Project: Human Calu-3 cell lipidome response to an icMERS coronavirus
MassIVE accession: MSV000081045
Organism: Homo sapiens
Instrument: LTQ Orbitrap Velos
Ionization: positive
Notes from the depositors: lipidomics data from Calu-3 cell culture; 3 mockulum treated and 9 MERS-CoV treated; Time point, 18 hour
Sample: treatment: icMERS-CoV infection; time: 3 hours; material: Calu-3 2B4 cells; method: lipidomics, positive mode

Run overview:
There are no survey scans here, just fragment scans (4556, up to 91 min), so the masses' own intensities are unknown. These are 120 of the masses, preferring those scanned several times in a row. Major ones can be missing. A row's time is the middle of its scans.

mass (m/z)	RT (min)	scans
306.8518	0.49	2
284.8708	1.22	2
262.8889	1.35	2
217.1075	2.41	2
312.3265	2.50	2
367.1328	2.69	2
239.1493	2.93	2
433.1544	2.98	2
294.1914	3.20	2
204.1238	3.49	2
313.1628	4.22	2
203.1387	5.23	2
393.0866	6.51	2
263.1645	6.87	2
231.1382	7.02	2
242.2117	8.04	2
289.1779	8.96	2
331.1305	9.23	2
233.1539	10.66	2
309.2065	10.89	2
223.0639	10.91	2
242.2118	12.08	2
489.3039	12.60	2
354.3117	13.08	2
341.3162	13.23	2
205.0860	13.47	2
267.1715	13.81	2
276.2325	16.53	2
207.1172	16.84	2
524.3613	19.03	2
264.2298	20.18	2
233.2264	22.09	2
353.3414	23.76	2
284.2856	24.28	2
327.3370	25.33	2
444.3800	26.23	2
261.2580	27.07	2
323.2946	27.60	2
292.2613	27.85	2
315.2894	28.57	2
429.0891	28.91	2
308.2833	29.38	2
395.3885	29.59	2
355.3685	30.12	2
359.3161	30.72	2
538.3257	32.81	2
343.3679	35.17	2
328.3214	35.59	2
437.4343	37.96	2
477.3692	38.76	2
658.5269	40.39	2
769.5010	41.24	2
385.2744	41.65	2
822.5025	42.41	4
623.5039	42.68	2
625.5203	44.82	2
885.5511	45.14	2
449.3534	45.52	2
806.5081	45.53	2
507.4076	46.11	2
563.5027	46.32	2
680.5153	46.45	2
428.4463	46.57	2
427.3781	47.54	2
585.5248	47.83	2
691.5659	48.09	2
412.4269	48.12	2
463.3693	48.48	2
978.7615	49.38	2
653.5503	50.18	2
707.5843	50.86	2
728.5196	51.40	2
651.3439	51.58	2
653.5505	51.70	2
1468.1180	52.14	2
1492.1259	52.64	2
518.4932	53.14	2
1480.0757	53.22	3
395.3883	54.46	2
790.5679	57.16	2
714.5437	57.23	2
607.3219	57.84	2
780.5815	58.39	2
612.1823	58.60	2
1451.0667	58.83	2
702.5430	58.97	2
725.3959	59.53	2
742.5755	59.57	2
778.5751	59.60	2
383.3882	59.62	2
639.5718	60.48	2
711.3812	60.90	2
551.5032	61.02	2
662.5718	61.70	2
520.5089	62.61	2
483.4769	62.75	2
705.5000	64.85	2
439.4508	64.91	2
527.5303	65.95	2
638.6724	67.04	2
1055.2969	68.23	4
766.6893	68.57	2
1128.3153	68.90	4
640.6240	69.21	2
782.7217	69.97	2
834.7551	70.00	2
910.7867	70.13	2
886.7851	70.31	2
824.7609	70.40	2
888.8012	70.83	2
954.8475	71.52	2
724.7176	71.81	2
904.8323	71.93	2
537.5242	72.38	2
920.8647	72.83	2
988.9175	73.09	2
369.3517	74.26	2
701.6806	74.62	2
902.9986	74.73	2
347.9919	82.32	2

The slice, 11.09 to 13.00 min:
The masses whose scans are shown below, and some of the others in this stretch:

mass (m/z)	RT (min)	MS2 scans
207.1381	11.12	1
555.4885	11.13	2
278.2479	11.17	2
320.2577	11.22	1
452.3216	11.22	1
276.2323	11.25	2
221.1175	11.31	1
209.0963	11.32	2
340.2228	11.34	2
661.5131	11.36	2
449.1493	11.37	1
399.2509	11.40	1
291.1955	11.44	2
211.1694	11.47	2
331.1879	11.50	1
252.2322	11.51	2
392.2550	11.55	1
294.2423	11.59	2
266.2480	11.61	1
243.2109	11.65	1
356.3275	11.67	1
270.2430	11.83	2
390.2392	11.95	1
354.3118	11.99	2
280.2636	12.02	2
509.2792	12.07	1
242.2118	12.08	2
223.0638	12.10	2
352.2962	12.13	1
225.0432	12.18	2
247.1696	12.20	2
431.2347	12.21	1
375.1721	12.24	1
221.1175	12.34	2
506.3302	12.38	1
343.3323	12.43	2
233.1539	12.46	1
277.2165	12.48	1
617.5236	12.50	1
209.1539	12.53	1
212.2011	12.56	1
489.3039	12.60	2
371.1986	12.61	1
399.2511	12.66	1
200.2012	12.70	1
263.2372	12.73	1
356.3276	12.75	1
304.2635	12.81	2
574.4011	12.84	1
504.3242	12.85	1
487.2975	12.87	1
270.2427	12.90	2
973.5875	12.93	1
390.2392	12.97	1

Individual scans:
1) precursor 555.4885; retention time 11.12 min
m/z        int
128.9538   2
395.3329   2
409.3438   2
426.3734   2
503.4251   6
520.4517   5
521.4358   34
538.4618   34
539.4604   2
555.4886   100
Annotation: Best ion formula, uncertain: C36H63N2O2+. This ion alone may not settle the call.

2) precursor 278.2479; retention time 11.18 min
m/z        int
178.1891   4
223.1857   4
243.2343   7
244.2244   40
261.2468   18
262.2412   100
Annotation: Best ion formula, uncertain: C18H32NO+. This scan alone may not settle the call. Some main peaks are unassigned, so the spectrum may be mixed.

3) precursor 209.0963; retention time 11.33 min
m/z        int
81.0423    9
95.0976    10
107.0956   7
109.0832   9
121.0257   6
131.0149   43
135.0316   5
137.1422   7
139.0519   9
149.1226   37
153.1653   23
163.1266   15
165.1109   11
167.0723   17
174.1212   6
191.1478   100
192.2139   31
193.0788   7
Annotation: Ion formula C15H13O+; adduct and structure open. This scan alone may not settle the call. Some main peaks are unassigned, so the spectrum may be mixed.

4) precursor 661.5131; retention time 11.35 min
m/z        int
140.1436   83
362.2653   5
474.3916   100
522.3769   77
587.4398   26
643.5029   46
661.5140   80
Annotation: Precursor loses H2O to 643.5029. Fragments with one fitting formula: 140.1436 C9H18N+.

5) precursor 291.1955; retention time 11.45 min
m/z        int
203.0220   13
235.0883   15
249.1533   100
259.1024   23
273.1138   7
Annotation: Ion formula C18H27O3+; adduct and structure open. This scan alone may not settle the call. Some main peaks are unassigned, so the spectrum may be mixed.

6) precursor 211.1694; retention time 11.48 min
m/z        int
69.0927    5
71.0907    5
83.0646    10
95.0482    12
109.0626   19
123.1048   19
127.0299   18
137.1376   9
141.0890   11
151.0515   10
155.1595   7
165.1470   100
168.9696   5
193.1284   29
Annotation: Ion formula C13H23O2+; adduct and structure open. This scan alone may not settle the call. Some main peaks are unassigned, so the spectrum may be mixed.

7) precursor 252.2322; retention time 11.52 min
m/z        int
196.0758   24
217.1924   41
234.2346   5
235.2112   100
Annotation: Ion formula C16H30NO+; adduct and structure open. This scan alone may not settle the call. Some main peaks are unassigned, so the spectrum may be mixed.

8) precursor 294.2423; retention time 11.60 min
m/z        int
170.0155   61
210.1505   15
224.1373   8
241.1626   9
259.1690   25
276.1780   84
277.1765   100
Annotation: Best ion formula, uncertain: C18H32NO2+. This scan alone may not settle the call. Some main peaks are unassigned, so the spectrum may be mixed.

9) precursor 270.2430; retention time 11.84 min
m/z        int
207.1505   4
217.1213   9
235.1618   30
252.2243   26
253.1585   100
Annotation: Ion formula C16H32NO2+; adduct and structure open. This scan alone may not settle the call. Some main peaks are unassigned, so the spectrum may be mixed.

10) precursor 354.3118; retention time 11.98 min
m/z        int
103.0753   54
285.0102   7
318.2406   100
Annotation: Reads as siloxane background ion. This scan alone may not settle the call. Confidence 0.93.

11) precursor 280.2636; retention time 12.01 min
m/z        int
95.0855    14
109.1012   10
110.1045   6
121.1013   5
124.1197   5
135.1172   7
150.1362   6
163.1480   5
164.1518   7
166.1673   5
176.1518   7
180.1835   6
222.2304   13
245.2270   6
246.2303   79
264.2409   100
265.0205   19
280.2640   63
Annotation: Ion formula C18H34NO+; adduct and structure open. This scan alone may not settle the call. Some main peaks are unassigned, so the spectrum may be mixed.

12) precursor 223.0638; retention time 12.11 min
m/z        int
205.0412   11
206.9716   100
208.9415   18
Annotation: Reads as siloxane background ion. This scan alone may not settle the call. Confidence 0.93.

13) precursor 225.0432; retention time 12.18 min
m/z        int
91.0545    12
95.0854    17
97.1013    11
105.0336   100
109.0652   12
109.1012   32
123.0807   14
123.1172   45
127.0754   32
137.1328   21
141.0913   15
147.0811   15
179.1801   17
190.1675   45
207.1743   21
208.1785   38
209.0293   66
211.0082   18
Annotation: Fragments with one fitting formula: 127.0754 C7H11O2+, 109.0652 C7H9O+, 91.0545 C7H7+.

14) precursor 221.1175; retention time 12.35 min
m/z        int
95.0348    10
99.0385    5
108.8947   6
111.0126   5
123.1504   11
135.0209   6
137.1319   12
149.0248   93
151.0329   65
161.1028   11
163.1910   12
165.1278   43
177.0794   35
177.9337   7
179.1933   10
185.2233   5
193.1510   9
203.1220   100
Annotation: Ion formula C13H17O3+; adduct and structure open. This scan alone may not settle the call. Some main peaks are unassigned, so the spectrum may be mixed.

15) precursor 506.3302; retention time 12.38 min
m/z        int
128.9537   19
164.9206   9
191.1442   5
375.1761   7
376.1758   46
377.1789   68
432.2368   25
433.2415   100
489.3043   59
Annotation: Precursor loses NH3 to 489.3043. Formula candidates: C32H45ClN3+, score 0.13.

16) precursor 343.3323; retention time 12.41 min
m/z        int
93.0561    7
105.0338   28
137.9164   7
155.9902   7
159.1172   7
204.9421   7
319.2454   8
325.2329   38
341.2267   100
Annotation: Best ion formula, uncertain: C20H43N2O2+. This scan alone may not settle the call.

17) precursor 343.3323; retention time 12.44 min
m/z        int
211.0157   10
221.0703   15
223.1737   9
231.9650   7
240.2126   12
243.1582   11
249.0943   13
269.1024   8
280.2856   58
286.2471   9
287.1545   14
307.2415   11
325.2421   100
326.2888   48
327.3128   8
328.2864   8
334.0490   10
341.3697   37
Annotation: Best ion formula, uncertain: C20H43N2O2+. This scan alone may not settle the call.

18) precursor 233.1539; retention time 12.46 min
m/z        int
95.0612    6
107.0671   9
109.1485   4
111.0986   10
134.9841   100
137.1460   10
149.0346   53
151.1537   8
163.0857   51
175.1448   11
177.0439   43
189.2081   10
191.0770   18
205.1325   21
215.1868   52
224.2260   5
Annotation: Ion formula C15H21O2+; adduct and structure open. This scan alone may not settle the call. Some main peaks are unassigned, so the spectrum may be mixed.

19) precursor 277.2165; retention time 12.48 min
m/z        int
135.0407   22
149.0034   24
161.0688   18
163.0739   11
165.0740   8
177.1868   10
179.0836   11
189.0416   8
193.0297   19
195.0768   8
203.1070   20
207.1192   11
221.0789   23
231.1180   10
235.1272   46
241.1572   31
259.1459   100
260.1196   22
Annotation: Ion formula C18H29O2+; adduct and structure open. This scan alone may not settle the call. Some main peaks are unassigned, so the spectrum may be mixed.

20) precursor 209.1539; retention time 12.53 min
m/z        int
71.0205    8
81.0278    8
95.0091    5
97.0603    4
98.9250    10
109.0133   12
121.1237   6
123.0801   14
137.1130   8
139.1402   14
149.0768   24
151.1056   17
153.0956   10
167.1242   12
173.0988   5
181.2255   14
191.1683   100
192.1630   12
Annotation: Best ion formula, uncertain: C13H21O2+. This scan alone may not settle the call. Some main peaks are unassigned, so the spectrum may be mixed.

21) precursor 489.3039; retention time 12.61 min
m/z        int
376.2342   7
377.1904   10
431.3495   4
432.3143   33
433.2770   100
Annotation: Best ion formula, uncertain: C29H44O4P+. The selected precursor is its M+2 isotope peak.

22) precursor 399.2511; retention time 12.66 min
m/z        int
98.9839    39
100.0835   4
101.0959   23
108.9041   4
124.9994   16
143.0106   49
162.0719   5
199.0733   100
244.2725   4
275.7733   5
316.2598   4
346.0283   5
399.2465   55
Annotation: [M+H]+ of C18H39O7P, probably Tri(butoxyethyl)phosphate, CCCCOCCOP(=O)(OCCOCCCC)OCCOCCCC. Confidence 0.86. Class: Organic phosphoric acids and derivatives.
Chance of each structure for C18H39O7P [M+H]+:
- 86% Tri(butoxyethyl)phosphate, CCCCOCCOP(=O)(OCCOCCCC)OCCOCCCC
- 14% none of these
Peak assignments:
- 98.9839: H4O4P+
- 101.0959: C6H13O+ (*CCOCCCC)
- 124.9994: C2H6O4P+
- 143.0106: C2H8O5P+
- 199.0733: C6H16O5P+
- 399.2465: C18H40O7P+ precursor

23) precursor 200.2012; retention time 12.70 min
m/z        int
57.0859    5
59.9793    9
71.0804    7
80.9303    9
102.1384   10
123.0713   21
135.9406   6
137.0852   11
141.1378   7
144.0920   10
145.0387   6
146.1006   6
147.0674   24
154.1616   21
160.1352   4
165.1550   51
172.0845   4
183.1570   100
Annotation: Best ion formula, uncertain: C12H26NO+. Some main peaks are unassigned, so the spectrum may be mixed.

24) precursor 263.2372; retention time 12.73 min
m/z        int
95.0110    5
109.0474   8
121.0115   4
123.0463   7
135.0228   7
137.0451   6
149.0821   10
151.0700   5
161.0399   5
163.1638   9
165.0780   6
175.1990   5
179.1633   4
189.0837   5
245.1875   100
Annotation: Ion formula C18H31O+; adduct and structure open. This scan alone may not settle the call. Some main peaks are unassigned, so the spectrum may be mixed.

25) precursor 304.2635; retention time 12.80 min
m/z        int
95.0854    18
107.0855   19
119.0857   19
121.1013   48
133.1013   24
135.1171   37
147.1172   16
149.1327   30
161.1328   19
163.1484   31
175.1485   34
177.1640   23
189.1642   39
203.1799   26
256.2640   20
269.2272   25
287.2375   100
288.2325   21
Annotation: Likely formula C20H33NO ([M+H]+, ion C20H34NO+). Confidence 0.95. Class: Fatty Acyls.
Peak assignments:
- 95.0854: C7H11+
- 107.0855: C8H11+
- 119.0857: C9H11+
- 121.1013: C9H13+
- 133.1013: C10H13+
- 135.1171: C10H15+
- 147.1172: C11H15+
- 149.1327: C11H17+
- 161.1328: C12H17+
- 163.1484: C12H19+
- 175.1485: C13H19+
- 177.1640: C13H21+
- 189.1642: C14H21+
- 203.1799: C15H23+
- 269.2272: C20H29+ (loss of H2O + NH3)
- 287.2375: C20H31O+ (loss of NH3)
- 288.2325: C19H30NO+ (loss of CH4)

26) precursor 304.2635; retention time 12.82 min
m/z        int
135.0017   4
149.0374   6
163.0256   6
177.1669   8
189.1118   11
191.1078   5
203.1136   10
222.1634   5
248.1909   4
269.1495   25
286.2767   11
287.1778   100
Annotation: Best ion formula, uncertain: C20H34NO+. Some main peaks are unassigned, so the spectrum may be mixed.

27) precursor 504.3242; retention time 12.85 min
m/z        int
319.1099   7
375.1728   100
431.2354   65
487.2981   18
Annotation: Best ion formula, uncertain: C29H47NO4P+. Confidence 0.59.
Chance of each structure for C29H43O4P [M+NH4]+:
- 47% CC(C)(C)c1cc2c(c(C(C)(C)C)c1)OP(=O)(O)Oc1c(cc(C(C)(C)C)cc1C(C)(C)C)C2
- 53% none of these
Peak assignments:
- 319.1099: C17H20O4P+
- 375.1728: C21H28O4P+
- 431.2354: C25H36O4P+ (loss of C4H11N)
- 487.2981: C29H44O4P+ (loss of NH3)

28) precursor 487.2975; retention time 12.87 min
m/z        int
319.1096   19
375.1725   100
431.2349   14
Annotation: Tentatively CC(C)(C)c1cc2c(c(C(C)(C)C)c1)OP(=O)(O)Oc1c(cc(C(C)(C)C)cc1C(C)(C)C)C2 (C29H43O4P, [M+H]+). Confidence 0.54. Class: Organic phosphoric acids and derivatives.
Chance of each structure for C29H43O4P [M+H]+:
- 54% CC(C)(C)c1cc2c(c(C(C)(C)C)c1)OP(=O)(O)Oc1c(cc(C(C)(C)C)cc1C(C)(C)C)C2
- 4% CC(C)(C)c1ccc2c(C(C)(C)C)c1Cc1c(C(C)(C)C)ccc(c1C(C)(C)C)OP(=O)(O)O2
- 4% COP1(=O)Oc2c(cc(C(C)(C)C)cc2C(C)(C)C)-c2cc(C(C)(C)C)cc(C(C)(C)C)c2O1
- 4% CC(C)(C)c1cc2c(c(C(C)(C)C)c1)Cc1c(cc(C(C)(C)C)cc1C(C)(C)C)OP(=O)(O)O2
- 34% none of these
Peak assignments:
- 319.1096: C17H20O4P+
- 375.1725: C21H28O4P+
- 431.2349: C25H36O4P+ (loss of C4H8)

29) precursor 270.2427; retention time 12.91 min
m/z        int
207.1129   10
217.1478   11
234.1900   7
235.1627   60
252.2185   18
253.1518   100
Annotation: Best ion formula, uncertain: C16H32NO2+. Some main peaks are unassigned, so the spectrum may be mixed.

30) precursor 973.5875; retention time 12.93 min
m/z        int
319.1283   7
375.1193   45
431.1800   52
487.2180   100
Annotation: Likely formula C29H43O4P ([2M+H]+, ion C58H87O8P2+). This ion alone may not settle the call. Confidence 0.80.
Peak assignments:
- 431.1800: C34H23+

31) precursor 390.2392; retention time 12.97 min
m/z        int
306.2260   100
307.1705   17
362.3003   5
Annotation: Best ion formula, uncertain: C21H32N3O4+. This scan alone may not settle the call. Some main peaks are unassigned, so the spectrum may be mixed.

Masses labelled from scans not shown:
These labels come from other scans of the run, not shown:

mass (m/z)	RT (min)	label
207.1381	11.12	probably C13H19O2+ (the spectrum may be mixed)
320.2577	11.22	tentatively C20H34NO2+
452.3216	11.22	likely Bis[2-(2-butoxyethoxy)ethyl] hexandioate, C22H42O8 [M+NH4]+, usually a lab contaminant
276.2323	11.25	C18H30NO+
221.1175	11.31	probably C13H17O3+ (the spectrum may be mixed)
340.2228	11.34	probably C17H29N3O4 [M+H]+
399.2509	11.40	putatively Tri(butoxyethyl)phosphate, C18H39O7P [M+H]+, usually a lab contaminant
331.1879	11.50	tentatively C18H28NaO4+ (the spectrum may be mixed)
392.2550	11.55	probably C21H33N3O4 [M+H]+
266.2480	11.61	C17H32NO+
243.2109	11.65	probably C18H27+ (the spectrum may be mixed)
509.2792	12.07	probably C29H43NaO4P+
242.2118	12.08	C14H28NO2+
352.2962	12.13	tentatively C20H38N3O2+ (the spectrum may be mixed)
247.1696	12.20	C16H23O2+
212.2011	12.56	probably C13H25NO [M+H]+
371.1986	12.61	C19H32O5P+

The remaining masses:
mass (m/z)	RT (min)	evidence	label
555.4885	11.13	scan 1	tentatively C36H63N2O2+
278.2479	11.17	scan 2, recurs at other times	tentatively C18H32NO+ (the spectrum may be mixed) (perhaps background, or a peak's tail)
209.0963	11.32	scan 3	probably C15H13O+ (the spectrum may be mixed)
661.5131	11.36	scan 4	unknown
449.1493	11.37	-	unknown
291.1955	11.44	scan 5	probably C18H27O3+ (the spectrum may be mixed)
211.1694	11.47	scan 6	probably C13H23O2+ (the spectrum may be mixed)
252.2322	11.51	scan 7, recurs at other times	probably C16H30NO+ (the spectrum may be mixed) (perhaps background, or a peak's tail)
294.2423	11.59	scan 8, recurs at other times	tentatively C18H32NO2+ (the spectrum may be mixed) (perhaps background, or a peak's tail)
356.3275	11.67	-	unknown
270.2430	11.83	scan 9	probably C16H32NO2+ (the spectrum may be mixed)
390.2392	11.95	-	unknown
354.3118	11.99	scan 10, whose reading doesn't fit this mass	unknown
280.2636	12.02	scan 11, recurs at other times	probably C18H34NO+ (the spectrum may be mixed) (perhaps background, or a peak's tail)
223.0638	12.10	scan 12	probably a siloxane background ion
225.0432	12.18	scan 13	unknown
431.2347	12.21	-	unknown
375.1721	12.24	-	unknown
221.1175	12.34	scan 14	probably C13H17O3+ (the spectrum may be mixed)
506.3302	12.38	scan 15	unknown
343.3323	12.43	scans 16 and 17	tentatively C20H43N2O2+
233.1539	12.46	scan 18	probably C15H21O2+ (the spectrum may be mixed)
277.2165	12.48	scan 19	probably C18H29O2+ (the spectrum may be mixed)
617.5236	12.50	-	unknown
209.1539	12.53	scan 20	tentatively C13H21O2+ (the spectrum may be mixed)
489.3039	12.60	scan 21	perhaps an isotope peak of C29H44O4P+
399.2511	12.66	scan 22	likely Tri(butoxyethyl)phosphate, C18H39O7P [M+H]+, usually a lab contaminant
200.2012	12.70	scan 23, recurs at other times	tentatively C12H26NO+ (the spectrum may be mixed) (perhaps background, or a peak's tail)
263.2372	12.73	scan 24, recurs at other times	probably C18H31O+ (the spectrum may be mixed) (perhaps background, or a peak's tail)
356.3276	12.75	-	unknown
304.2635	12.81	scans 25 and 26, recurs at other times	probably C20H33NO [M+H]+ (perhaps background, or a peak's tail)
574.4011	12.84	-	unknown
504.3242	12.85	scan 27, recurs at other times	tentatively C29H47NO4P+ (perhaps background, or a peak's tail)
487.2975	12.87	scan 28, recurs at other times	tentatively CC(C)(C)c1cc2c(c(C(C)(C)C)c1)OP(=O)(O)Oc1c(cc(C(C)(C)C)cc1C(C)(C)C)C2, C29H43O4P [M+H]+, usually a lab contaminant (perhaps background, or a peak's tail)
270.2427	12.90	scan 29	tentatively C16H32NO2+ (the spectrum may be mixed)
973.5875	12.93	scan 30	probably C29H43O4P [2M+H]+
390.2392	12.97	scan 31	tentatively C21H32N3O4+ (the spectrum may be mixed)